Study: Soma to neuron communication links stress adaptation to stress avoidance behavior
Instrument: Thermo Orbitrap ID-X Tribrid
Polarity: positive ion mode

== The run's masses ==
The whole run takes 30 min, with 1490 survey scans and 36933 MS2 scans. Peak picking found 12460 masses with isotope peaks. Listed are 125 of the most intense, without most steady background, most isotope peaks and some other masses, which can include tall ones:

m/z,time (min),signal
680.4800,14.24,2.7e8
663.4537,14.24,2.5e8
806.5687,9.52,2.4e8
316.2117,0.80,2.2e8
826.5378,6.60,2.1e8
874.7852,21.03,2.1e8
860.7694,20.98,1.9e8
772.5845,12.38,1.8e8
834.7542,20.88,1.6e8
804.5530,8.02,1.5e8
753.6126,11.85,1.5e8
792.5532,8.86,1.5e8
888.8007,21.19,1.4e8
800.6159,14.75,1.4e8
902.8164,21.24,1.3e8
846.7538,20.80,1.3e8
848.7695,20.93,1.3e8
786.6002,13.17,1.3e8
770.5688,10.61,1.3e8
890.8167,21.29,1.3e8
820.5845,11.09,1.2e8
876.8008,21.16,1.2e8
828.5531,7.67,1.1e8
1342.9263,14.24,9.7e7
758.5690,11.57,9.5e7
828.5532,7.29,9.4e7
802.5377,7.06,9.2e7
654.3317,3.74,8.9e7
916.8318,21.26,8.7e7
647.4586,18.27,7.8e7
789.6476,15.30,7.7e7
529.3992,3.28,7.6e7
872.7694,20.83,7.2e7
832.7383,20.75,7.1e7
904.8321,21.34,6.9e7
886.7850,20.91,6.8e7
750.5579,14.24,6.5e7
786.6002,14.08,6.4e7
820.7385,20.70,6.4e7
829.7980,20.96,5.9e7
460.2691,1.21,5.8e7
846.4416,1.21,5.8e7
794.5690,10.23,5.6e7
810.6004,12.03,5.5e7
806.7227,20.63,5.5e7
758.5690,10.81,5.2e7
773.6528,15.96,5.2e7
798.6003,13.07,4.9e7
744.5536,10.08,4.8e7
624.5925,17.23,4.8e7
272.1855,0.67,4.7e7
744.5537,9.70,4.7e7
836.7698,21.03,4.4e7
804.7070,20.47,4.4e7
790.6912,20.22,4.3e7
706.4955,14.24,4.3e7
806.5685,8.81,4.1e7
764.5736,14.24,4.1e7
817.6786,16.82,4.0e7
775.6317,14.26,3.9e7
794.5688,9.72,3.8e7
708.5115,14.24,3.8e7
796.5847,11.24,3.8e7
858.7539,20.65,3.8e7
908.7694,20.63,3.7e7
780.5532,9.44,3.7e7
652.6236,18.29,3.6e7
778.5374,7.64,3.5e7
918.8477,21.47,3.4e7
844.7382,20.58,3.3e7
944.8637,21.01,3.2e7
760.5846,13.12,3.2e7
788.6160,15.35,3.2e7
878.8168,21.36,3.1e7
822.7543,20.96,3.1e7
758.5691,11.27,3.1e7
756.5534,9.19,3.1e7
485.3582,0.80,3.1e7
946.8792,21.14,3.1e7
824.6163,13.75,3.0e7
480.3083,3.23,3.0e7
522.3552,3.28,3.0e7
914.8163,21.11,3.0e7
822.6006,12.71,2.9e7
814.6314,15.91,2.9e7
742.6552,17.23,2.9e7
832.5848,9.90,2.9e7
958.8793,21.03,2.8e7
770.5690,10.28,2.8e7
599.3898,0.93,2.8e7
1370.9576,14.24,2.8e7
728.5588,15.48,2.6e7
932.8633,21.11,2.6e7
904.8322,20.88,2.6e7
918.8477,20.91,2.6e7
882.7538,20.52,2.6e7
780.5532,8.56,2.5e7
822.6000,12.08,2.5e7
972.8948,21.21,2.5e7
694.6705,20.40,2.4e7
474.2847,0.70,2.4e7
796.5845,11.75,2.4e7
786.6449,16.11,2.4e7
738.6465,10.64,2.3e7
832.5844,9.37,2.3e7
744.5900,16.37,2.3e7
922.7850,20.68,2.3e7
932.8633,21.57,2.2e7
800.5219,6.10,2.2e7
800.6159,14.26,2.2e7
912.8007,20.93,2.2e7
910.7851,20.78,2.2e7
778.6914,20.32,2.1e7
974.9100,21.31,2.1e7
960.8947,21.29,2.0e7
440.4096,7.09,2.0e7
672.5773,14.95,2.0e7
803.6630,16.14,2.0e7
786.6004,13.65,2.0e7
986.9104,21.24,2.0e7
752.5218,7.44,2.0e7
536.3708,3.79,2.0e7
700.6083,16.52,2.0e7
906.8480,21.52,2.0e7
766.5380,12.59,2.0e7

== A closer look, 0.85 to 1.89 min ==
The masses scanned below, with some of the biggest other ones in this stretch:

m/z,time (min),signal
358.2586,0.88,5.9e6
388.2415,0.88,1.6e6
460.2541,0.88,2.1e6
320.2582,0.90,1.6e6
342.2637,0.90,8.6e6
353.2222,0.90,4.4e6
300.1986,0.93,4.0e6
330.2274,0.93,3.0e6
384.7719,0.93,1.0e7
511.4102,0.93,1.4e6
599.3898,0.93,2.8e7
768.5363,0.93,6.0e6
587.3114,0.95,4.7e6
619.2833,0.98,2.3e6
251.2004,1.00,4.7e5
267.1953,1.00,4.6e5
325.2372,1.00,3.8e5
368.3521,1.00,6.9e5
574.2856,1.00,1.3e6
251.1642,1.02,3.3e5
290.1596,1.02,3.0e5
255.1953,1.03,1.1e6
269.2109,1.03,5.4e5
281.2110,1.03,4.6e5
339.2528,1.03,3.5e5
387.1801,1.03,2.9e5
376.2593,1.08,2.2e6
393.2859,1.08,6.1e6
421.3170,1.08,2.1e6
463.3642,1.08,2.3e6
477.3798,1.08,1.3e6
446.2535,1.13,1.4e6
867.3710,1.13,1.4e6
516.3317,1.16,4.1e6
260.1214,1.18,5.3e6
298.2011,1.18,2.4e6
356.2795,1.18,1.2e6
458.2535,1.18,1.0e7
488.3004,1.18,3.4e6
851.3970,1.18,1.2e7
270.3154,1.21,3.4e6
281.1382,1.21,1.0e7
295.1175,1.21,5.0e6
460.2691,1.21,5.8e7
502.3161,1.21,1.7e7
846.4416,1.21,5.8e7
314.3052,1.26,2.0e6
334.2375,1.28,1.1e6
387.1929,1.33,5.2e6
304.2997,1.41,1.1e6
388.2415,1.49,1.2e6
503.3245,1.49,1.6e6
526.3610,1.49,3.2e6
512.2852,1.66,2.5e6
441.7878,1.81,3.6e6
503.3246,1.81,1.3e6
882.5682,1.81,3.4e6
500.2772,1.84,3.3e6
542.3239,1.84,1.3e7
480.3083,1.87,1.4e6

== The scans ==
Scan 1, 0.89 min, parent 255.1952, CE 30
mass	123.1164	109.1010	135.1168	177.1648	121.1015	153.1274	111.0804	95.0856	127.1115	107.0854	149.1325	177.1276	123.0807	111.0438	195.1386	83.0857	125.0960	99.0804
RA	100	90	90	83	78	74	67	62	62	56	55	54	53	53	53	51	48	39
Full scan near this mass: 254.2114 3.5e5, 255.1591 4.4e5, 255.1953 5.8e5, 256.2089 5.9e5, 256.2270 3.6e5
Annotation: Likely formula C15H26O3 ([M+H]+, ion C15H27O3+).
Structure candidates for C15H26O3 [M+H]+, most likely first: 6-Acetoxydihydrotheaspirane, CC(=O)OC1(C)CCCC(C)(C)C12CCC(C)O2: 0.12 | something else: 0.88

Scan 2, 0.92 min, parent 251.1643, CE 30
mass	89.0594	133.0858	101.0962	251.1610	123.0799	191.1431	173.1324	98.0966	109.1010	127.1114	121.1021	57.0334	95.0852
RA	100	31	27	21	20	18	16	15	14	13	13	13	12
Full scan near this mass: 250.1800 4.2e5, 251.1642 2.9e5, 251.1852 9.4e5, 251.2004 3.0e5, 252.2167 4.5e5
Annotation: Likely formula C15H22O3 ([M+H]+, ion C15H23O3+).
Structure candidates for C15H22O3 [M+H]+, most likely first: CC=CC(=O)C1C(C)C(OC(C)=O)C=CC1(C)C: 0.26 | C=C1C(OC(C)=O)CCC(C)(C)C1C=CC(C)=O: 0.06 | C#CC(O)C1CCC(C)=C(COC(C)=O)C1(C)C: 0.04 | something else: 0.64

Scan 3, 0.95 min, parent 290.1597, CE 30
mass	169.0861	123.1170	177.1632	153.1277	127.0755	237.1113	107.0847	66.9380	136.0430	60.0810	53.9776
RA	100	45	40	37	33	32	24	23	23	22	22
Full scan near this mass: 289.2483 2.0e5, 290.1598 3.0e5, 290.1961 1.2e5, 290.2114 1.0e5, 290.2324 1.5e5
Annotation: The ion is C13H24NO6+. A better scan would help confirm this. The spectrum may be mixed.

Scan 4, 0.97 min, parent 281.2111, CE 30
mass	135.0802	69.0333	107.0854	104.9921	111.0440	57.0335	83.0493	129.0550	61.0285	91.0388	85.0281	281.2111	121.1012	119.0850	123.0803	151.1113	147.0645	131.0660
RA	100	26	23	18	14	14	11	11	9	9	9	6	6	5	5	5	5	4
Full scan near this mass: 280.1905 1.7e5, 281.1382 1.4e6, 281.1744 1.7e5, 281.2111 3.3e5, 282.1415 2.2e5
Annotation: Ion formula probably C17H29O3+. The spectrum may be mixed.
Structure candidates for C17H28O3 [M+H]+, most likely first: Dihydropanaxacol, CCCCCCCC(O)C(O)CC#CC#CC(O)CC: 0.12 | something else: 0.88

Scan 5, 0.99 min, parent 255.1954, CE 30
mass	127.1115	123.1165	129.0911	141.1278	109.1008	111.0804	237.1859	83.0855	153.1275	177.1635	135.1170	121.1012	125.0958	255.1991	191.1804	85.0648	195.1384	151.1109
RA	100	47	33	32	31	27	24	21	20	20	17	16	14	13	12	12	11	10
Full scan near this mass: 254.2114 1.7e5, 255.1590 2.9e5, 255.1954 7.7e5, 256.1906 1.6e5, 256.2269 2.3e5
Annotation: The ion is C15H27O3+.

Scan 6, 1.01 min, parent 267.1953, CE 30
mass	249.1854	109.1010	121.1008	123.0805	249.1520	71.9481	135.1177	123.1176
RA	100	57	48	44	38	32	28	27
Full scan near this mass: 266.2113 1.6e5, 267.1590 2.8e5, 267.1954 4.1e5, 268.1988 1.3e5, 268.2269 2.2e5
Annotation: The ion is C16H27O3+.

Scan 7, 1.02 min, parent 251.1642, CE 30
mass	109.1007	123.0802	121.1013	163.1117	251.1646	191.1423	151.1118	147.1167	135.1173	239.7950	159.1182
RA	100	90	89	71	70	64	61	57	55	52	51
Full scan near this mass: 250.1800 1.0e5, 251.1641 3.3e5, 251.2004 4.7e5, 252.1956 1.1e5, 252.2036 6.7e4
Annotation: Assigned product ions: 123.0802 C8H11O+, 109.1007 C8H13+. The ion is C15H23O3+.
Structure candidates for C15H22O3 [M+H]+, most likely first: CC(C)=C1CC2OC2(C)CCC2OC2(C)CC1=O: 0.12 | something else: 0.88

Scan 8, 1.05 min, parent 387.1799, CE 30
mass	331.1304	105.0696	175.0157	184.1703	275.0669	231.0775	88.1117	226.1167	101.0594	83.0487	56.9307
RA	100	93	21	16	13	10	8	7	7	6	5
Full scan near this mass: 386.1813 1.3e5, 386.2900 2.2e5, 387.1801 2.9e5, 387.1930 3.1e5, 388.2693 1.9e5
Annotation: Ion formula probably C22H27O6+. A better scan would help confirm this. The spectrum may be mixed.

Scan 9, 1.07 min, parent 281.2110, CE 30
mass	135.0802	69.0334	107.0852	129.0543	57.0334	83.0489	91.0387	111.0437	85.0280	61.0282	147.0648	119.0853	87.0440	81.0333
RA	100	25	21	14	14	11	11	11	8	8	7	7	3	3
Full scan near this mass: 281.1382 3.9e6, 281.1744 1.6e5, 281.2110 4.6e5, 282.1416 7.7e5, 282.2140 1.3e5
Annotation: Ion formula probably C17H29O3+. The spectrum may be mixed.
Structure candidates for C17H28O3 [M+H]+, most likely first: Dihydropanaxacol, CCCCCCCC(O)C(O)CC#CC#CC(O)CC: 0.12 | something else: 0.88

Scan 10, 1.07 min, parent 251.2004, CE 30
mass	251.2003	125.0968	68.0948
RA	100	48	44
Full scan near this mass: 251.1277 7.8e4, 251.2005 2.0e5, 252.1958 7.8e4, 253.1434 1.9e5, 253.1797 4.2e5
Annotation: Ion formula probably C16H27O2+. A better scan would help confirm this.

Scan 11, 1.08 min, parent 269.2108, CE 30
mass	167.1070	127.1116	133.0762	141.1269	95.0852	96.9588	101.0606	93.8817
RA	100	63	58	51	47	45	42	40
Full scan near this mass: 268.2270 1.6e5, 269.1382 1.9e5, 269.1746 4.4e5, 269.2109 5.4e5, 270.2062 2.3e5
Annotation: Ion formula probably C16H29O3+. The spectrum may be mixed.

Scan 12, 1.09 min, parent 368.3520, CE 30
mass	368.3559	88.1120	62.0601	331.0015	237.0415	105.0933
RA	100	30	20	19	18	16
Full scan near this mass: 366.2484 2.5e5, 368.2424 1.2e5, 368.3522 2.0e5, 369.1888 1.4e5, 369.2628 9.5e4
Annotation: Level 3: NAE 21:1 | C23H45NO2 | [M+H]+.

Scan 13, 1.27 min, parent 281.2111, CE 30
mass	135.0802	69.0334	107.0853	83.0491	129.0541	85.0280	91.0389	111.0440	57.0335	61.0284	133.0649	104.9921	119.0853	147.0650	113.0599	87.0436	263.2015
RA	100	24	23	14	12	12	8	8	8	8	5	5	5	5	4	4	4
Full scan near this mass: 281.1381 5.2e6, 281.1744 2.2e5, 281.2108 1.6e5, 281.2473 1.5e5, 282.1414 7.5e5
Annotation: Peaks explained: 135.0802 C9H11O+, 107.0853 C8H11+, 83.0491 C5H7O+, 69.0334 C4H5O+. Ion formula probably C17H29O3+. The spectrum may be mixed.
Structure candidates for C17H28O3 [M+H]+, most likely first: Dihydropanaxacol, CCCCCCCC(O)C(O)CC#CC#CC(O)CC: 0.12 | something else: 0.88

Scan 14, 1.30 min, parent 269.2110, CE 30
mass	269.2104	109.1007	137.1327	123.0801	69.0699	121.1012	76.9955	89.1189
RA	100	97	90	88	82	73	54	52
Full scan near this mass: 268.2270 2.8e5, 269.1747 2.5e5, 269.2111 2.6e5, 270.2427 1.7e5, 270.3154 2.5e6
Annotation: Assigned product ions: 137.1327 C10H17+, 123.0801 C8H11O+, 121.1012 C9H13+, 109.1007 C8H13+, 69.0699 C5H9+. Ion formula probably C16H29O3+. The spectrum may be mixed.
Structure candidates for C16H28O3 [M+H]+, most likely first: ethyl 2-(3,4,5,5-tetraethyl-2H-furan-2-yl)acetate, CCOC(=O)CC1OC(CC)(CC)C(CC)=C1CC: 0.06 | CC(C)C1CC(=O)C(C)(C2CCC(C)C2C(C)O)O1: 0.05 | CC(C)(C)OC(=O)COC1CC2CCC1(C)C2(C)C: 0.05 | CCCC=CCCC=C(C)C1OCCC(OC)C1O (in silico): 0.03 | something else: 0.81

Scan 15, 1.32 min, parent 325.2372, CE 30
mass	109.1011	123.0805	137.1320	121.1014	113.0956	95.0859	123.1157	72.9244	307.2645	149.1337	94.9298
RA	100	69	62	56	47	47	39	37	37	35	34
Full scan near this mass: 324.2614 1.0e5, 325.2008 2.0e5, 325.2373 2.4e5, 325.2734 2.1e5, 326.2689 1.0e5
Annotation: Ion formula probably C19H33O4+. A better scan would help confirm this. The spectrum may be mixed.

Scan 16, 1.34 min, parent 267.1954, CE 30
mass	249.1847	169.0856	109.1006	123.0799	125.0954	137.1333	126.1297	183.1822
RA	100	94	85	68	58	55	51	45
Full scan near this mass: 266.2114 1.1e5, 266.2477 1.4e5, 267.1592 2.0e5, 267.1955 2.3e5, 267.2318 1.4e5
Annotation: Mass differences fit H2O to 249.1847. Ion formula probably C16H27O3+. The spectrum may be mixed.

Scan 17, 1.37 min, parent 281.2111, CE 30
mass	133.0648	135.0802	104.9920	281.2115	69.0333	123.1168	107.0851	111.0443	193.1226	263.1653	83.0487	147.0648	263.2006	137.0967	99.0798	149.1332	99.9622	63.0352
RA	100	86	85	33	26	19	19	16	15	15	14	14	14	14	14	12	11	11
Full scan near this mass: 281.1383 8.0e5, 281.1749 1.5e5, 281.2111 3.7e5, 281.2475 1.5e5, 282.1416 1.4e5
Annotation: Ion formula probably C17H29O3+. The spectrum may be mixed.

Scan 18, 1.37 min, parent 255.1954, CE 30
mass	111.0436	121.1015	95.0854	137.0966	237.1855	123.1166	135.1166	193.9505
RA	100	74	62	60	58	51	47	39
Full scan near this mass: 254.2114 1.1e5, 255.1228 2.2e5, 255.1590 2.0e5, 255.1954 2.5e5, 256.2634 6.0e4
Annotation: Likely formula C15H26O3 ([M+H]+, ion C15H27O3+).

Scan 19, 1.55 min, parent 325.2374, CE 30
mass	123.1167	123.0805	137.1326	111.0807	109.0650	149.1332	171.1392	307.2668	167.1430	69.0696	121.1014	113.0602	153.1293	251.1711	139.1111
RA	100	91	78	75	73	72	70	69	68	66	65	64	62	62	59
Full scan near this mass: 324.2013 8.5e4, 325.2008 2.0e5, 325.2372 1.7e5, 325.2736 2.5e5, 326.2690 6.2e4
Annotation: The ion is C19H33O4+. A better scan would help confirm this. The spectrum may be mixed.
Structure candidates for C19H32O4 [M+H]+, most likely first: Cyclonerodiol A, CC(=O)OC1(C)CCC(C(C)(CCC=C(C)C)OC(C)=O)C1C: 0.07 | Lichesterinic acid, CCCCCCCCCCCCCC1OC(=O)C(C)=C1C(=O)O: 0.04 | CC1=C(CCC2(C)CCC(C(C)C(=O)O)OO2)C(C)(C)CCC1: 0.04 | something else: 0.85

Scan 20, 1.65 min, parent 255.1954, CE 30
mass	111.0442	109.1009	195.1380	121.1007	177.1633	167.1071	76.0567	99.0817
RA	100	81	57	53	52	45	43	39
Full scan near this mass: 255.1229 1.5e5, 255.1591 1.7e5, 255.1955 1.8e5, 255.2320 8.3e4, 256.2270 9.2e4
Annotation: Fragments: 111.0442 C6H7O2+, 109.1009 C8H13+. Likely formula C15H26O3 ([M+H]+, ion C15H27O3+).
Structure candidates for C15H26O3 [M+H]+, most likely first: 5-hexyl-2-hydroxy-2-pentyluran-3-one, CCCCCCC1=CC(=O)C(O)(CCCCC)O1: 0.13 | 4-methoxy-2-nonyl-2,3-dihydropyran-6-one, CCCCCCCCCC1CC(OC)=CC(=O)O1: 0.04 | Tricinoloniol acid C, CC(C=CC(CCC(C)O)C(C)C)=CCC(=O)O: 0.04 | something else: 0.79

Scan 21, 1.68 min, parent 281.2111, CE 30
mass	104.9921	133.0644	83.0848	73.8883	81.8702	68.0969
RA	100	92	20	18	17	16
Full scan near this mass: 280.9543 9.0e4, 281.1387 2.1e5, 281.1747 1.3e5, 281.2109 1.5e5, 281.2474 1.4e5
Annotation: The ion is C17H29O3+. A better scan would help confirm this. Much of the strong signal is not assigned to this ion. The spectrum may be mixed.

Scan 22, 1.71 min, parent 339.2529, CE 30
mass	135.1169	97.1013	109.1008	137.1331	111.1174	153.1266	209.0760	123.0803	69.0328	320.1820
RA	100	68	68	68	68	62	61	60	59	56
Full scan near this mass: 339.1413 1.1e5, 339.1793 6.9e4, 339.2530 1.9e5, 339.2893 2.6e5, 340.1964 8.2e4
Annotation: Peaks explained: 135.1169 C10H15+, 97.1013 C7H13+. The ion is C20H35O4+.

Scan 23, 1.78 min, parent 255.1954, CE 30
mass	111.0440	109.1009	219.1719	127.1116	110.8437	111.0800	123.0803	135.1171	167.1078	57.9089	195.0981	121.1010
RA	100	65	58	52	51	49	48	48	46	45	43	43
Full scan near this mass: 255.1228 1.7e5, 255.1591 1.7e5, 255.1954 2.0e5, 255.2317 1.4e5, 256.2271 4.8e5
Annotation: The ion is C15H27O3+.
Structure candidates, most likely first: 1,2-dihydroxy-alpha-bisabolol, CC(C)=CCCC(C)(O)C1CC=C(C)C(O)C1O as [M+H]+: 0.11 | 6,10-Epoxy-2-farnesene-1,7,11-triol, CC(=CCO)CCC1OC(C(C)(C)O)CCC1(C)O as [M+H-H2O]+: 0.04 | C=CC1(C)CCC(C(C)(O)CC(O)C=C(C)C)O1 as [M+H]+: 0.03 | something else: 0.82

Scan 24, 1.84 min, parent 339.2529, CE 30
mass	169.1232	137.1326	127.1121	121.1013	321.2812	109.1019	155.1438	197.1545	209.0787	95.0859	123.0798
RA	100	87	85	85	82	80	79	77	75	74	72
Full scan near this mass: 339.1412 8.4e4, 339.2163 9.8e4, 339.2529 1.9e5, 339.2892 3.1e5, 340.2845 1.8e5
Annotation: The ion is C20H35O4+. A better scan would help confirm this. The spectrum may be mixed.

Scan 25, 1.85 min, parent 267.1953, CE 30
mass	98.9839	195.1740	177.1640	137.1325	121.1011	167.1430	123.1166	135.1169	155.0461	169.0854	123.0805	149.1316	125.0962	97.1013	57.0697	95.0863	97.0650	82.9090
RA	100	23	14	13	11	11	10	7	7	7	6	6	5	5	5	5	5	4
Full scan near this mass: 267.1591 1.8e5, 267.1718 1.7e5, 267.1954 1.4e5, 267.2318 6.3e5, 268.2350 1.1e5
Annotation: The ion is C16H27O3+. Much of the strong signal is not assigned to this ion. The spectrum may be mixed.

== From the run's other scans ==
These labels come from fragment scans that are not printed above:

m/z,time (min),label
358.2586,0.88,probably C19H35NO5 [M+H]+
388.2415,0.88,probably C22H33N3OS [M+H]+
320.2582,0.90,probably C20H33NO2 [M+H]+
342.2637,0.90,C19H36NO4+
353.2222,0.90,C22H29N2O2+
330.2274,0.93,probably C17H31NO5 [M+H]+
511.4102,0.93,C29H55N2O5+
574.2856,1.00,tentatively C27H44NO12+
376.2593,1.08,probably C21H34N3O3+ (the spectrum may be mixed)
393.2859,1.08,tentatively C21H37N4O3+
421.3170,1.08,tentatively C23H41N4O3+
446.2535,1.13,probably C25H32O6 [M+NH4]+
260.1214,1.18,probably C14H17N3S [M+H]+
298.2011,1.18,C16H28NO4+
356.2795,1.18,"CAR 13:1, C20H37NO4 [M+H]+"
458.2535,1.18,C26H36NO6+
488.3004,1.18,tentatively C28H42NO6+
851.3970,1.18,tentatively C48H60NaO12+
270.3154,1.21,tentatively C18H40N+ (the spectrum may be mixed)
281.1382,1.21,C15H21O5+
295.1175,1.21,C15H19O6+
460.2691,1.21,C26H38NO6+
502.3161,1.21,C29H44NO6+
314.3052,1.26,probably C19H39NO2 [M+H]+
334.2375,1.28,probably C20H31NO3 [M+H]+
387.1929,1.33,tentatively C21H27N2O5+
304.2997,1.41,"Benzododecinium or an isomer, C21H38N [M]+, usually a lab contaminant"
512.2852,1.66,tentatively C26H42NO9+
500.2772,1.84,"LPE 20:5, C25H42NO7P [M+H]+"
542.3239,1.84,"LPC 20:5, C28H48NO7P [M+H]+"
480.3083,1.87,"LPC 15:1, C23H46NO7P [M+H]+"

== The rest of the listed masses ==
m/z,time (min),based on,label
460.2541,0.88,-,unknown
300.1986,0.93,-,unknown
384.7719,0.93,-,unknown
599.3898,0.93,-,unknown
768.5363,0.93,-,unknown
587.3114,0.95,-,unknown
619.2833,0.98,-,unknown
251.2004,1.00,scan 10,tentatively C16H27O2+
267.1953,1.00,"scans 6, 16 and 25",C16H27O3+
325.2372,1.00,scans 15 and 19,tentatively C19H33O4+ (the spectrum may be mixed)
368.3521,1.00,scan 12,"NAE 21:1, C23H45NO2 [M+H]+"
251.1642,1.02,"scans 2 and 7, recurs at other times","probably C15H22O3 [M+H]+ (perhaps background, or a peak's tail)"
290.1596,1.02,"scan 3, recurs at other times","probably C13H24NO6+ (the spectrum may be mixed) (perhaps background, or a peak's tail)"
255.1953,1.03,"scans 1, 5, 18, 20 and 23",probably C15H26O3 [M+H]+
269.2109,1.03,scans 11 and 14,tentatively C16H29O3+ (the spectrum may be mixed)
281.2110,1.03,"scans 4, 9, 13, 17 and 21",tentatively C17H29O3+ (the spectrum may be mixed)
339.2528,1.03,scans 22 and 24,C20H35O4+
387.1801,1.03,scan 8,tentatively C22H27O6+ (the spectrum may be mixed)
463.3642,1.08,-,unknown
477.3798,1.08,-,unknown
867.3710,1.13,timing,probably [M+K]+ of the molecule that gives 851.3970 (tentatively C48H60O12)
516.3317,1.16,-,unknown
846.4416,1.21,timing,probably [M+NH4]+ of the molecule that gives 851.3970 (tentatively C48H60O12)
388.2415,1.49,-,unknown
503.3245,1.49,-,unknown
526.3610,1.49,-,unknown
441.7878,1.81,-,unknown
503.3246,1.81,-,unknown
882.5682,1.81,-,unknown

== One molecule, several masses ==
- At 1.18 min, 3 masses probably come from one molecule, C48H60O12: 851.3970 [M+Na]+, 846.4416 [M+NH4]+ and 867.3710 [M+K]+.